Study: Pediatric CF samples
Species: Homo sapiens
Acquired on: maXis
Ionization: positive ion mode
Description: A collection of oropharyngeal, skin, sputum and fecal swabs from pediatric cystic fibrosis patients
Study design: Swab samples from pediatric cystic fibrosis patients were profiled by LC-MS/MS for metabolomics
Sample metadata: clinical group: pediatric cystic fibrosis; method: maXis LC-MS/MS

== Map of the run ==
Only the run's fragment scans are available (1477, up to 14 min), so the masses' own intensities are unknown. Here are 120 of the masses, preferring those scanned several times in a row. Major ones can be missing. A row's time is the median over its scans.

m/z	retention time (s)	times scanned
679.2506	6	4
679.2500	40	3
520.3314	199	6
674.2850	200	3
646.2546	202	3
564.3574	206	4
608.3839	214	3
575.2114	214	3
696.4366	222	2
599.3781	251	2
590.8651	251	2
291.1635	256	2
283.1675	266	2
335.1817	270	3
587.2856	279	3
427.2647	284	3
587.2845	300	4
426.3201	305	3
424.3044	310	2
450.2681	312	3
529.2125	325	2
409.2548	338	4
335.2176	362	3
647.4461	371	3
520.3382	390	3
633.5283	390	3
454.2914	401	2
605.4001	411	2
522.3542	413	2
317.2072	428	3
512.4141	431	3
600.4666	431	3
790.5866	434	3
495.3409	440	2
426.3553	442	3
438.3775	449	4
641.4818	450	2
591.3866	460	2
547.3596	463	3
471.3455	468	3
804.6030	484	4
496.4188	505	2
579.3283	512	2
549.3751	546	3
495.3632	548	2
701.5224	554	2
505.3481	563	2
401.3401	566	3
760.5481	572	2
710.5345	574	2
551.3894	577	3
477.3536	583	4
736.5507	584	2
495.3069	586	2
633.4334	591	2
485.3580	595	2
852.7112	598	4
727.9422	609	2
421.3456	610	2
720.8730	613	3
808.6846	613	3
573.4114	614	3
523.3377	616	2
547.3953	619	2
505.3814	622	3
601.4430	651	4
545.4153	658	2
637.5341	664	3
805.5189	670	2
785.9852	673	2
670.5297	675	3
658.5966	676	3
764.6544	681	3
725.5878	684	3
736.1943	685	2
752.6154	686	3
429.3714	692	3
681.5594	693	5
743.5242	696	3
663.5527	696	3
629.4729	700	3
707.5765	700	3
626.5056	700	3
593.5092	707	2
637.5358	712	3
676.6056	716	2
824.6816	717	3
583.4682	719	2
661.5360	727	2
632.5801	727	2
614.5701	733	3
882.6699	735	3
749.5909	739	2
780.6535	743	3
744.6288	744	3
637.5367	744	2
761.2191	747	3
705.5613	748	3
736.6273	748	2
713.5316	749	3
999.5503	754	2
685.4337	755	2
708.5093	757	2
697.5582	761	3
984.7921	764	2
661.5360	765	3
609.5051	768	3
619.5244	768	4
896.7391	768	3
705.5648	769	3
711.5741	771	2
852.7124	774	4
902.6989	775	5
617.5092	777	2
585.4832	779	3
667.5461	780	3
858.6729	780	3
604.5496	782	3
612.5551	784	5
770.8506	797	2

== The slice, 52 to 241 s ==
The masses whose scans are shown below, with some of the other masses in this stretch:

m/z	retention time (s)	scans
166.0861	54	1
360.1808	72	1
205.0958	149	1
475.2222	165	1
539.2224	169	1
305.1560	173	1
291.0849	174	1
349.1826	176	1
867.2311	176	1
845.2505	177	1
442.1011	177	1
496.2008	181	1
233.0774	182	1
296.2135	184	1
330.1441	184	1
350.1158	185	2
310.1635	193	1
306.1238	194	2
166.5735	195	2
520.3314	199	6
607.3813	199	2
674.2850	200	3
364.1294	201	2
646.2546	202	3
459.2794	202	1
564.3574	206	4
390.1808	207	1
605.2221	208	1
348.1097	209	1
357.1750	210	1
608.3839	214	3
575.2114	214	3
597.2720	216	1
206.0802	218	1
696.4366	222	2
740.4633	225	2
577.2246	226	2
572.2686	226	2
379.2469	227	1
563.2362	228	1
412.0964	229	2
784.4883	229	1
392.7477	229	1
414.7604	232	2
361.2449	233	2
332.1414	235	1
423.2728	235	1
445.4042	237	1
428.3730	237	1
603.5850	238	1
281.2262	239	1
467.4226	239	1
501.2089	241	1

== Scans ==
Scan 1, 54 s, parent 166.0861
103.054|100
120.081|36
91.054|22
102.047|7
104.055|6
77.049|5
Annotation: C9H12NO2+; most likely C9H11NO2 as [M+H]+. No structure assigned. (p = 0.98).
Annotated peaks:
  91.054 C7H7+
  103.054 C8H7+
  120.081 C8H10N+
Possible structures for C9H11NO2 [M+H]+ (probability):
  Phenylalanine, NC(Cc1ccccc1)C(=O)O (0.33)
  none of these (0.67)

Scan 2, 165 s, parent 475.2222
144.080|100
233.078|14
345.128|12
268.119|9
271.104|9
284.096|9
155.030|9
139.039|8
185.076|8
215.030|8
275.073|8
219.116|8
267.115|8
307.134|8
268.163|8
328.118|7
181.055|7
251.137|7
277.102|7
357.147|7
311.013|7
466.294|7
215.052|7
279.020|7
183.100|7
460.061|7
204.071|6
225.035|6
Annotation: Small ions: 144.080 C10H10N+, 139.039 C7H7O3+. Formula: undetermined. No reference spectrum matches.

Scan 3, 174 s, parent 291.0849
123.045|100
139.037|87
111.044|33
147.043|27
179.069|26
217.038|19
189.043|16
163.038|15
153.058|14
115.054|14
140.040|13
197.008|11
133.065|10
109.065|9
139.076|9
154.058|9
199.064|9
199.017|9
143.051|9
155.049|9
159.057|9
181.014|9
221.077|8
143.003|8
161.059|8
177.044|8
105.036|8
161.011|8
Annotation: Composition C15H15O6+; not identified further. (p = 1.00). Class: Flavonoids.
Annotated peaks:
  109.065 C7H9O+
  111.044 C6H7O2+
  115.054 C9H7+
  123.045 C7H7O2+
  133.065 C9H9O+
  139.076 C8H11O2+
  155.049 C11H7O+
  161.059 C10H9O2+
  163.038 C9H7O3+
  179.069 C10H11O3+
  197.008 C8H5O6+
Possible structures for C15H14O6 [M+H]+ (probability):
  epicatechin, Oc1cc(O)c2c(c1)OC(c1ccc(O)c(O)c1)C(O)C2 (0.35)
  none of these (0.65)

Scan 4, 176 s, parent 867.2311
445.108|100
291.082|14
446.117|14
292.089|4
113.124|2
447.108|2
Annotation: Composition C40H44NaO20+; not identified further. (p = 0.92).
Annotated peaks:
  291.082 C13H16NaO6+
  445.108 C29H17O5+
  446.117 C20H23NaO10+•

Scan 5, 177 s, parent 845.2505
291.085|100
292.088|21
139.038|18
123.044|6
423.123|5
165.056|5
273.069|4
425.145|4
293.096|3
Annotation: Composition C40H45O20+; not identified further. (p = 0.94). Class: Flavonoids.
Annotated peaks:
  123.044 C7H7O2+
  139.038 C7H7O3+
  291.085 C15H15O6+
  423.123 C27H19O5+
  425.145 C20H25O10+

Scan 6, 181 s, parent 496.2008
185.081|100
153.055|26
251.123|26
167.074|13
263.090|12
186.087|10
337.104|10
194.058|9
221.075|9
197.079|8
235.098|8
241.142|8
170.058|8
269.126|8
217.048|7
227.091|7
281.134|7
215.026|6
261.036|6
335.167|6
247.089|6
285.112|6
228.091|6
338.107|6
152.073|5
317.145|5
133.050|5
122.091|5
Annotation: C20H34NO13+; most likely C20H30O13 as [M+NH4]+. No structure assigned. (p = 0.98).
Annotated peaks:
  133.050 C5H9O4+
  153.055 C8H9O3+
  185.081 C9H13O4+
  227.091 C11H15O5+
  241.142 C13H21O4+
  263.090 C14H15O5+
  285.112 C17H17O4+
  317.145 C11H25O10+
  338.107 C12H20NO10+

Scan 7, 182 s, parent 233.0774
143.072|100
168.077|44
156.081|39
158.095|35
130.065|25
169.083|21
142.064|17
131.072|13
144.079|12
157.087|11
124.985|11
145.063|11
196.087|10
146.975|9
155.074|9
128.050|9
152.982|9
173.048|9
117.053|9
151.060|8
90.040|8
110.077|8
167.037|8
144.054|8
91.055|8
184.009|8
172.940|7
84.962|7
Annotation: Small ions: 91.055 C7H7+. Formula: undetermined. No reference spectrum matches.

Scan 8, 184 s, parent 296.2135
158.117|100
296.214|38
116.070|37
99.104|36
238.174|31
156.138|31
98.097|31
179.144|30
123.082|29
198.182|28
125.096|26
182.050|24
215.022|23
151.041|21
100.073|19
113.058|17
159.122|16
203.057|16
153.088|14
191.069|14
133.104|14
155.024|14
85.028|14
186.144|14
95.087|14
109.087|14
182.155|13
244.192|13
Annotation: Small ions: 98.097 C6H12N+, 85.028 C4H5O2+. Formula: undetermined. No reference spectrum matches.

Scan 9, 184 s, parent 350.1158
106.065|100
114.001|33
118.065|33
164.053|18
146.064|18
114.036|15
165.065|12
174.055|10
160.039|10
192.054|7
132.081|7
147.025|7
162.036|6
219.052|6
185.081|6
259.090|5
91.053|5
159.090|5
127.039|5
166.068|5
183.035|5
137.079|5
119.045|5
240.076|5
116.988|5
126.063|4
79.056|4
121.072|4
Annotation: Level 3: C16H19N3O4S | [M+H]+ | Ampicillin or isomer | CC1(C)SC2C(NC(=O)C(N)c3ccccc3)C(=O)N2C1C(=O)O. Belongs to Organoheterocyclic compounds / Lactams.
Annotated peaks:
  91.053 C7H7+
  106.065 C7H8N+
  114.001 C4H4NOS+
  114.036 C5H8NS+
  118.065 C8H8N+
  119.045 C3H7N2O3+
  132.081 C9H10N+
  146.064 C6H12NOS+
  147.025 C9H7S+
  160.039 C9H6NO2+
  164.053 C9H10NS+
  165.065 C8H9N2O2+
  174.055 C10H8NO2+
  259.090 C14H15N2OS+

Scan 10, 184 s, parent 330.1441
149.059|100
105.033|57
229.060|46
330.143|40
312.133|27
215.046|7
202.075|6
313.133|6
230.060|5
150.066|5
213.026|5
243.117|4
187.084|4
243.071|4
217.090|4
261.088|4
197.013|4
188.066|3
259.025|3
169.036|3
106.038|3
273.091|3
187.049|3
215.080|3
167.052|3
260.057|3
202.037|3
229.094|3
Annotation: C17H20N3O4+; most likely C17H19N3O4 as [M+H]+. No structure assigned. (p = 0.83).
Annotated peaks:
  105.033 C7H5O+
  149.059 C9H9O2+
  150.066 C7H8N3O+
  229.060 C12H9N2O3+
  312.133 C17H18N3O3+
  330.143 C17H20N3O4+ precursor

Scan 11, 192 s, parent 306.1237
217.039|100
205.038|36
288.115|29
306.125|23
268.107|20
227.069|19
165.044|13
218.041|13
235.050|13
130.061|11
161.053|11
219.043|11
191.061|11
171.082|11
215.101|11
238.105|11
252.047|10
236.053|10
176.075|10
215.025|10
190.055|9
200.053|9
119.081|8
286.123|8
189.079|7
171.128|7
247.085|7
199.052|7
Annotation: Ion formula probably C15H17FN3O3+.

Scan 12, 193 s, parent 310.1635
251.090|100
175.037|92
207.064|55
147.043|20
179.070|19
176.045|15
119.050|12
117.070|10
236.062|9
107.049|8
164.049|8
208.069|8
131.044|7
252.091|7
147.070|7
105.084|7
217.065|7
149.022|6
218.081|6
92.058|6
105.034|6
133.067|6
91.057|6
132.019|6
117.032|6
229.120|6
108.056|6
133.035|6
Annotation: Precursor loses C3H9N to 251.090. Small ions: 117.070 C9H9+, 107.049 C7H7O+. Formula: undetermined. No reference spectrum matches.

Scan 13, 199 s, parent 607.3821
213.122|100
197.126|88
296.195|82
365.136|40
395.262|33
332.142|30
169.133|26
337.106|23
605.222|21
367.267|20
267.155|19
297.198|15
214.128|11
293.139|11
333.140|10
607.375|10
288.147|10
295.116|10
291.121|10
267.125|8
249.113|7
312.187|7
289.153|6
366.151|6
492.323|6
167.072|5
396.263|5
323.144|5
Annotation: C30H51N6O7+; most likely C30H50N6O7 as [M+H]+. No structure assigned. (p = 0.92). Class: Polypeptides.
Annotated peaks:
  169.133 C9H17N2O+
  197.126 C8H15N5O+•
  213.122 C8H15N5O2+•
  288.147 C16H20N2O3+•
  289.153 C16H21N2O3+
  293.139 C17H17N4O+
  296.195 C15H26N3O3+
  312.187 C10H26N5O6+
  323.144 C24H19O+
  332.142 C25H18N+
  333.140 C12H21N4O7+
  607.375 C30H51N6O7+ precursor
Possible structures for C30H50N6O7 [M+H]+ (probability):
  CC(C)C(NC(=O)C1CCCN1)C(=O)NC(C(=O)NC(C(=O)N1CCCC1C(=O)N1CCCC1C(=O)O)C(C)C)C(C)C (0.27)
  CC(C)C(N)C(=O)N1CCCC1C(=O)NC(C(=O)NC(C(=O)N1CCCC1C(=O)N1CCCC1C(=O)O)C(C)C)C(C)C (in silico) (0.07)
  none of these (0.66)

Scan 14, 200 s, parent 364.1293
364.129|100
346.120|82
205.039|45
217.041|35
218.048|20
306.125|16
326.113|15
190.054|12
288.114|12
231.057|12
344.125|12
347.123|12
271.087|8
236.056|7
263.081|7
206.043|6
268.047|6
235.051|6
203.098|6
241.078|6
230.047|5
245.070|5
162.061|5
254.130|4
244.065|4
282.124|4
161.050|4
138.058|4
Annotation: C17H19FN3O5+; most likely C17H18FN3O5 as [M+H]+. No structure assigned. (p = 0.96). Class: Quinolines and derivatives.
Annotated peaks:
  161.050 C9H6FN2+
  190.054 C10H7FN2O+•
  203.098 C12H12FN2+
  217.041 C11H6FN2O2+
  231.057 C12H8FN2O2+
  235.051 C11H8FN2O3+
  236.056 C11H10NO5+
  245.070 C16H9N2O+
  263.081 C16H11N2O2+
  271.087 C15H12FN2O2+
  288.114 C15H15FN3O2+
  306.125 C15H17FN3O3+
  346.120 C17H17FN3O4+
  364.129 C17H19FN3O5+ precursor

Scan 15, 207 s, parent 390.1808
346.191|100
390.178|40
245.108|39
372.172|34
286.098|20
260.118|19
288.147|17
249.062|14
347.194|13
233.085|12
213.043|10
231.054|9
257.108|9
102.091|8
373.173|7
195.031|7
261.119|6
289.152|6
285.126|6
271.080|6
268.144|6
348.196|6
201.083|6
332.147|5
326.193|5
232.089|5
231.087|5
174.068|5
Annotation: Ion formula probably C20H25FN3O4+. (p = 0.57). Class: Quinolines and derivatives.
Annotated peaks:
  102.091 C5H12NO+
  201.083 C12H10FN2+
  260.118 C17H14N3+
  286.098 C15H13FN3O2+
  346.191 C19H25FN3O2+
  372.172 C20H23FN3O3+
  390.178 C20H25FN3O4+ precursor

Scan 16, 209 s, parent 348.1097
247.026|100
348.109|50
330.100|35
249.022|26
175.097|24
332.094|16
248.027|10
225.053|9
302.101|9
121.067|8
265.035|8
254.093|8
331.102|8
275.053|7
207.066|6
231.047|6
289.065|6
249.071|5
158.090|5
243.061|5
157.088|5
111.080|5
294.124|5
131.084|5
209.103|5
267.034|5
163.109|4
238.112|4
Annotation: C17H19ClN3O3+; most likely C17H18ClN3O3 as [M+H]+. No structure assigned. (p = 0.86).
Annotated peaks:
  111.080 C7H11O+
  247.026 C12H8ClN2O2+
  254.093 C13H17ClNO2+
  294.124 C17H16N3O2+
  330.100 C17H17ClN3O2+
  348.109 C17H19ClN3O3+ precursor
Possible structures for C17H18ClN3O3 [M+H]+ (probability):
  ONC(=NCC1CCCO1)c1ccc(Oc2ccc(Cl)cc2)nc1 (0.19)
  O=C(O)c1cn(C2CC2)c2cc(Cl)c(N3CCNCC3)cc2c1=O (0.15)
  none of these (0.66)

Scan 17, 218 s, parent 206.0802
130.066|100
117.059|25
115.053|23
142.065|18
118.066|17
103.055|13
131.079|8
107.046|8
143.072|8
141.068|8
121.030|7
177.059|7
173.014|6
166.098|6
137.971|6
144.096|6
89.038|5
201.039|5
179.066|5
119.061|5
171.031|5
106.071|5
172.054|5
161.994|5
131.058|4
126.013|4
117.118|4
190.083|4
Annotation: [M+H]+ of C11H11NO3; best candidate, uncertain: Indolelactic acid, O=C(O)C(O)Cc1c[nH]c2ccccc12. (p = 0.58).
Annotated peaks:
  89.038 C7H5+
  103.055 C8H7+
  130.066 C9H8N+
  142.065 C10H8N+
Possible structures for C11H11NO3 [M+H]+ (probability):
  Indolelactic acid, O=C(O)C(O)Cc1c[nH]c2ccccc12 (0.58)
  none of these (0.42)

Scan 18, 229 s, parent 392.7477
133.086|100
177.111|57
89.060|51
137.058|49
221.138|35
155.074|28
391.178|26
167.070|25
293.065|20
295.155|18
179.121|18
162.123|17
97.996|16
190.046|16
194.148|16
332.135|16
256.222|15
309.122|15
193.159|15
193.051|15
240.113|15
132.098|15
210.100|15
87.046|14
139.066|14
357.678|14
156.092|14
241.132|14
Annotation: Small ions: 162.123 C6H16N3O2+, 133.086 C6H13O3+, 89.060 C4H9O2+. Formula: undetermined. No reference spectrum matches.

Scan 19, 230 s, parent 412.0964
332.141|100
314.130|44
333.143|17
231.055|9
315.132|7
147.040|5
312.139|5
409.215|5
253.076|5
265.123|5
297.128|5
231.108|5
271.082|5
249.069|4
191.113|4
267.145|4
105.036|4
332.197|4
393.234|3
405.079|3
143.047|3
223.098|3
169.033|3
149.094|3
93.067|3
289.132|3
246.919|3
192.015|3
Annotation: Likely sulfociprofloxacin, O=C(O)c1cn(C2CC2)c2cc(N3CCN(S(=O)(=O)O)CC3)c(F)cc2c1=O (C17H18FN3O6S, [M+H]+). (p = 0.72).
Annotated peaks:
  147.040 C4H7N2O4+
  265.123 C15H18FO3+
  314.130 C17H17FN3O2+
  332.141 C17H19FN3O3+
Possible structures for C17H18FN3O6S [M+H]+ (probability):
  sulfociprofloxacin, O=C(O)c1cn(C2CC2)c2cc(N3CCN(S(=O)(=O)O)CC3)c(F)cc2c1=O (0.72)
  none of these (0.28)

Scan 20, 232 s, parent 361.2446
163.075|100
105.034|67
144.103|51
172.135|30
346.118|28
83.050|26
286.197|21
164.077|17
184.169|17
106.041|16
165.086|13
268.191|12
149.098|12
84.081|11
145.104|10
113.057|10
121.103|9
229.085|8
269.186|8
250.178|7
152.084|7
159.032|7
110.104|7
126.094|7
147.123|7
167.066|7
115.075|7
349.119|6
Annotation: Small ions: 115.075 C6H11O2+, 84.081 C5H10N+, 83.050 C5H7O+. Formula: undetermined. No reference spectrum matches.

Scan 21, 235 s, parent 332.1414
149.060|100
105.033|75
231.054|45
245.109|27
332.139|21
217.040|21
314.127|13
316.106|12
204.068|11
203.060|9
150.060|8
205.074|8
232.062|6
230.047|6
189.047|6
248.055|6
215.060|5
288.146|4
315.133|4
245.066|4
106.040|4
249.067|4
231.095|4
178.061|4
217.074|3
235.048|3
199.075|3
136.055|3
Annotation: C17H19FN3O3+; most likely C17H18FN3O3 as [M+H]+. No structure assigned. (p = 0.82).
Annotated peaks:
  105.033 C7H5O+
  106.040 C5H4N3+
  189.047 C10H6FN2O+
  217.040 C11H6FN2O2+
  245.109 C14H14FN2O+
  249.067 C12H10FN2O3+
  332.139 C17H19FN3O3+ precursor

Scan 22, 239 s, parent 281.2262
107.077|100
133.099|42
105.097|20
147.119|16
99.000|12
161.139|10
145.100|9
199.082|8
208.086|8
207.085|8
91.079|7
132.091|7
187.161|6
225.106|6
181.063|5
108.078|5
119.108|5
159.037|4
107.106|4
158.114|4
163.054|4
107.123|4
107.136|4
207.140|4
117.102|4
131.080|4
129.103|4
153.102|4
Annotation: Small ions: 145.100 C11H13+. Formula: undetermined. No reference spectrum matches.

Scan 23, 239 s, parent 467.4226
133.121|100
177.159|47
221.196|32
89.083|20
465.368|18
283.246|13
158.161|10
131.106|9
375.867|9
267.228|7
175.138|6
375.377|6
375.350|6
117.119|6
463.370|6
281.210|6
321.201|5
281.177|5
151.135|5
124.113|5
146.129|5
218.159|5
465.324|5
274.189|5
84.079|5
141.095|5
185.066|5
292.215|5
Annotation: Small ions: 146.129 C6H16N3O+, 124.113 C8H14N+. Formula: undetermined. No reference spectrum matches.

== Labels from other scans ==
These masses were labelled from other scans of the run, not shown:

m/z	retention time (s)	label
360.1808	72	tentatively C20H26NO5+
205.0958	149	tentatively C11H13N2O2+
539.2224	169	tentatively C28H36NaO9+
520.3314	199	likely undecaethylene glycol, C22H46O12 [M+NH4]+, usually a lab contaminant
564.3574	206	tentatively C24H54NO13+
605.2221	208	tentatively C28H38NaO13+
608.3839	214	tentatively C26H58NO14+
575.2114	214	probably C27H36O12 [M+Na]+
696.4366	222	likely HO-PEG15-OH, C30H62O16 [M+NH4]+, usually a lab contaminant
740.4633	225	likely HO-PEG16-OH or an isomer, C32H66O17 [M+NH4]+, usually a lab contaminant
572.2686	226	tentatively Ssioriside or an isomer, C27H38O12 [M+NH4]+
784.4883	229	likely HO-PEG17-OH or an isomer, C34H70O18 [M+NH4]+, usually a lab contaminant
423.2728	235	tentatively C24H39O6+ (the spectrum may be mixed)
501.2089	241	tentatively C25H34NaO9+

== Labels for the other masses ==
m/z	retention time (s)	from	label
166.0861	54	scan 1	probably C9H11NO2 [M+H]+
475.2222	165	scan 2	unlabelled
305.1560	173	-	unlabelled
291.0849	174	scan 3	C15H15O6+
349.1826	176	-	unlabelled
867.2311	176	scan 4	C40H44NaO20+
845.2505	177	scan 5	C40H45O20+
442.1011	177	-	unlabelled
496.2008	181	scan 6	probably C20H30O13 [M+NH4]+
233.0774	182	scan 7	unlabelled
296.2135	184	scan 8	unlabelled
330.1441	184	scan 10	probably C17H19N3O4 [M+H]+
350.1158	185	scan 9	tentatively Ampicillin or an isomer, C16H19N3O4S [M+H]+
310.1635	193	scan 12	unlabelled
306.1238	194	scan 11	tentatively C15H17FN3O3+
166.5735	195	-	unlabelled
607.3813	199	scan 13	probably C30H50N6O7 [M+H]+
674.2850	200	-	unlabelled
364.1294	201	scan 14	probably C17H18FN3O5 [M+H]+
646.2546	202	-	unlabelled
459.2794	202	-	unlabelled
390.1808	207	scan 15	tentatively C20H25FN3O4+
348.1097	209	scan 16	probably C17H18ClN3O3 [M+H]+
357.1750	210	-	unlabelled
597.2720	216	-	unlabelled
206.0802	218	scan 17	tentatively Indolelactic acid, C11H11NO3 [M+H]+
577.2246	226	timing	probably [M+Na]+ of the molecule that gives 572.2686 (tentatively Ssioriside or an isomer)
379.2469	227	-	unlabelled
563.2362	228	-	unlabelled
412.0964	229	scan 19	likely sulfociprofloxacin, C17H18FN3O6S [M+H]+
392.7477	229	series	likely an ethoxylated polymer, in a series with steps of C2H4O
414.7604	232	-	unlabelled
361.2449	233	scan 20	unlabelled
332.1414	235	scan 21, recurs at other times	probably C17H18FN3O3 [M+H]+ (perhaps background, or a peak's tail)
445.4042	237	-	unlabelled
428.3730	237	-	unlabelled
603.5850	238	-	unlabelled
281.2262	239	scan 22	unlabelled
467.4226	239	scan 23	unlabelled

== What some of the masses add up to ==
- At 226 s, 2 masses probably come from one molecule, tentatively Ssioriside or an isomer (C27H38O12): 572.2686 [M+NH4]+ and 577.2246 [M+Na]+.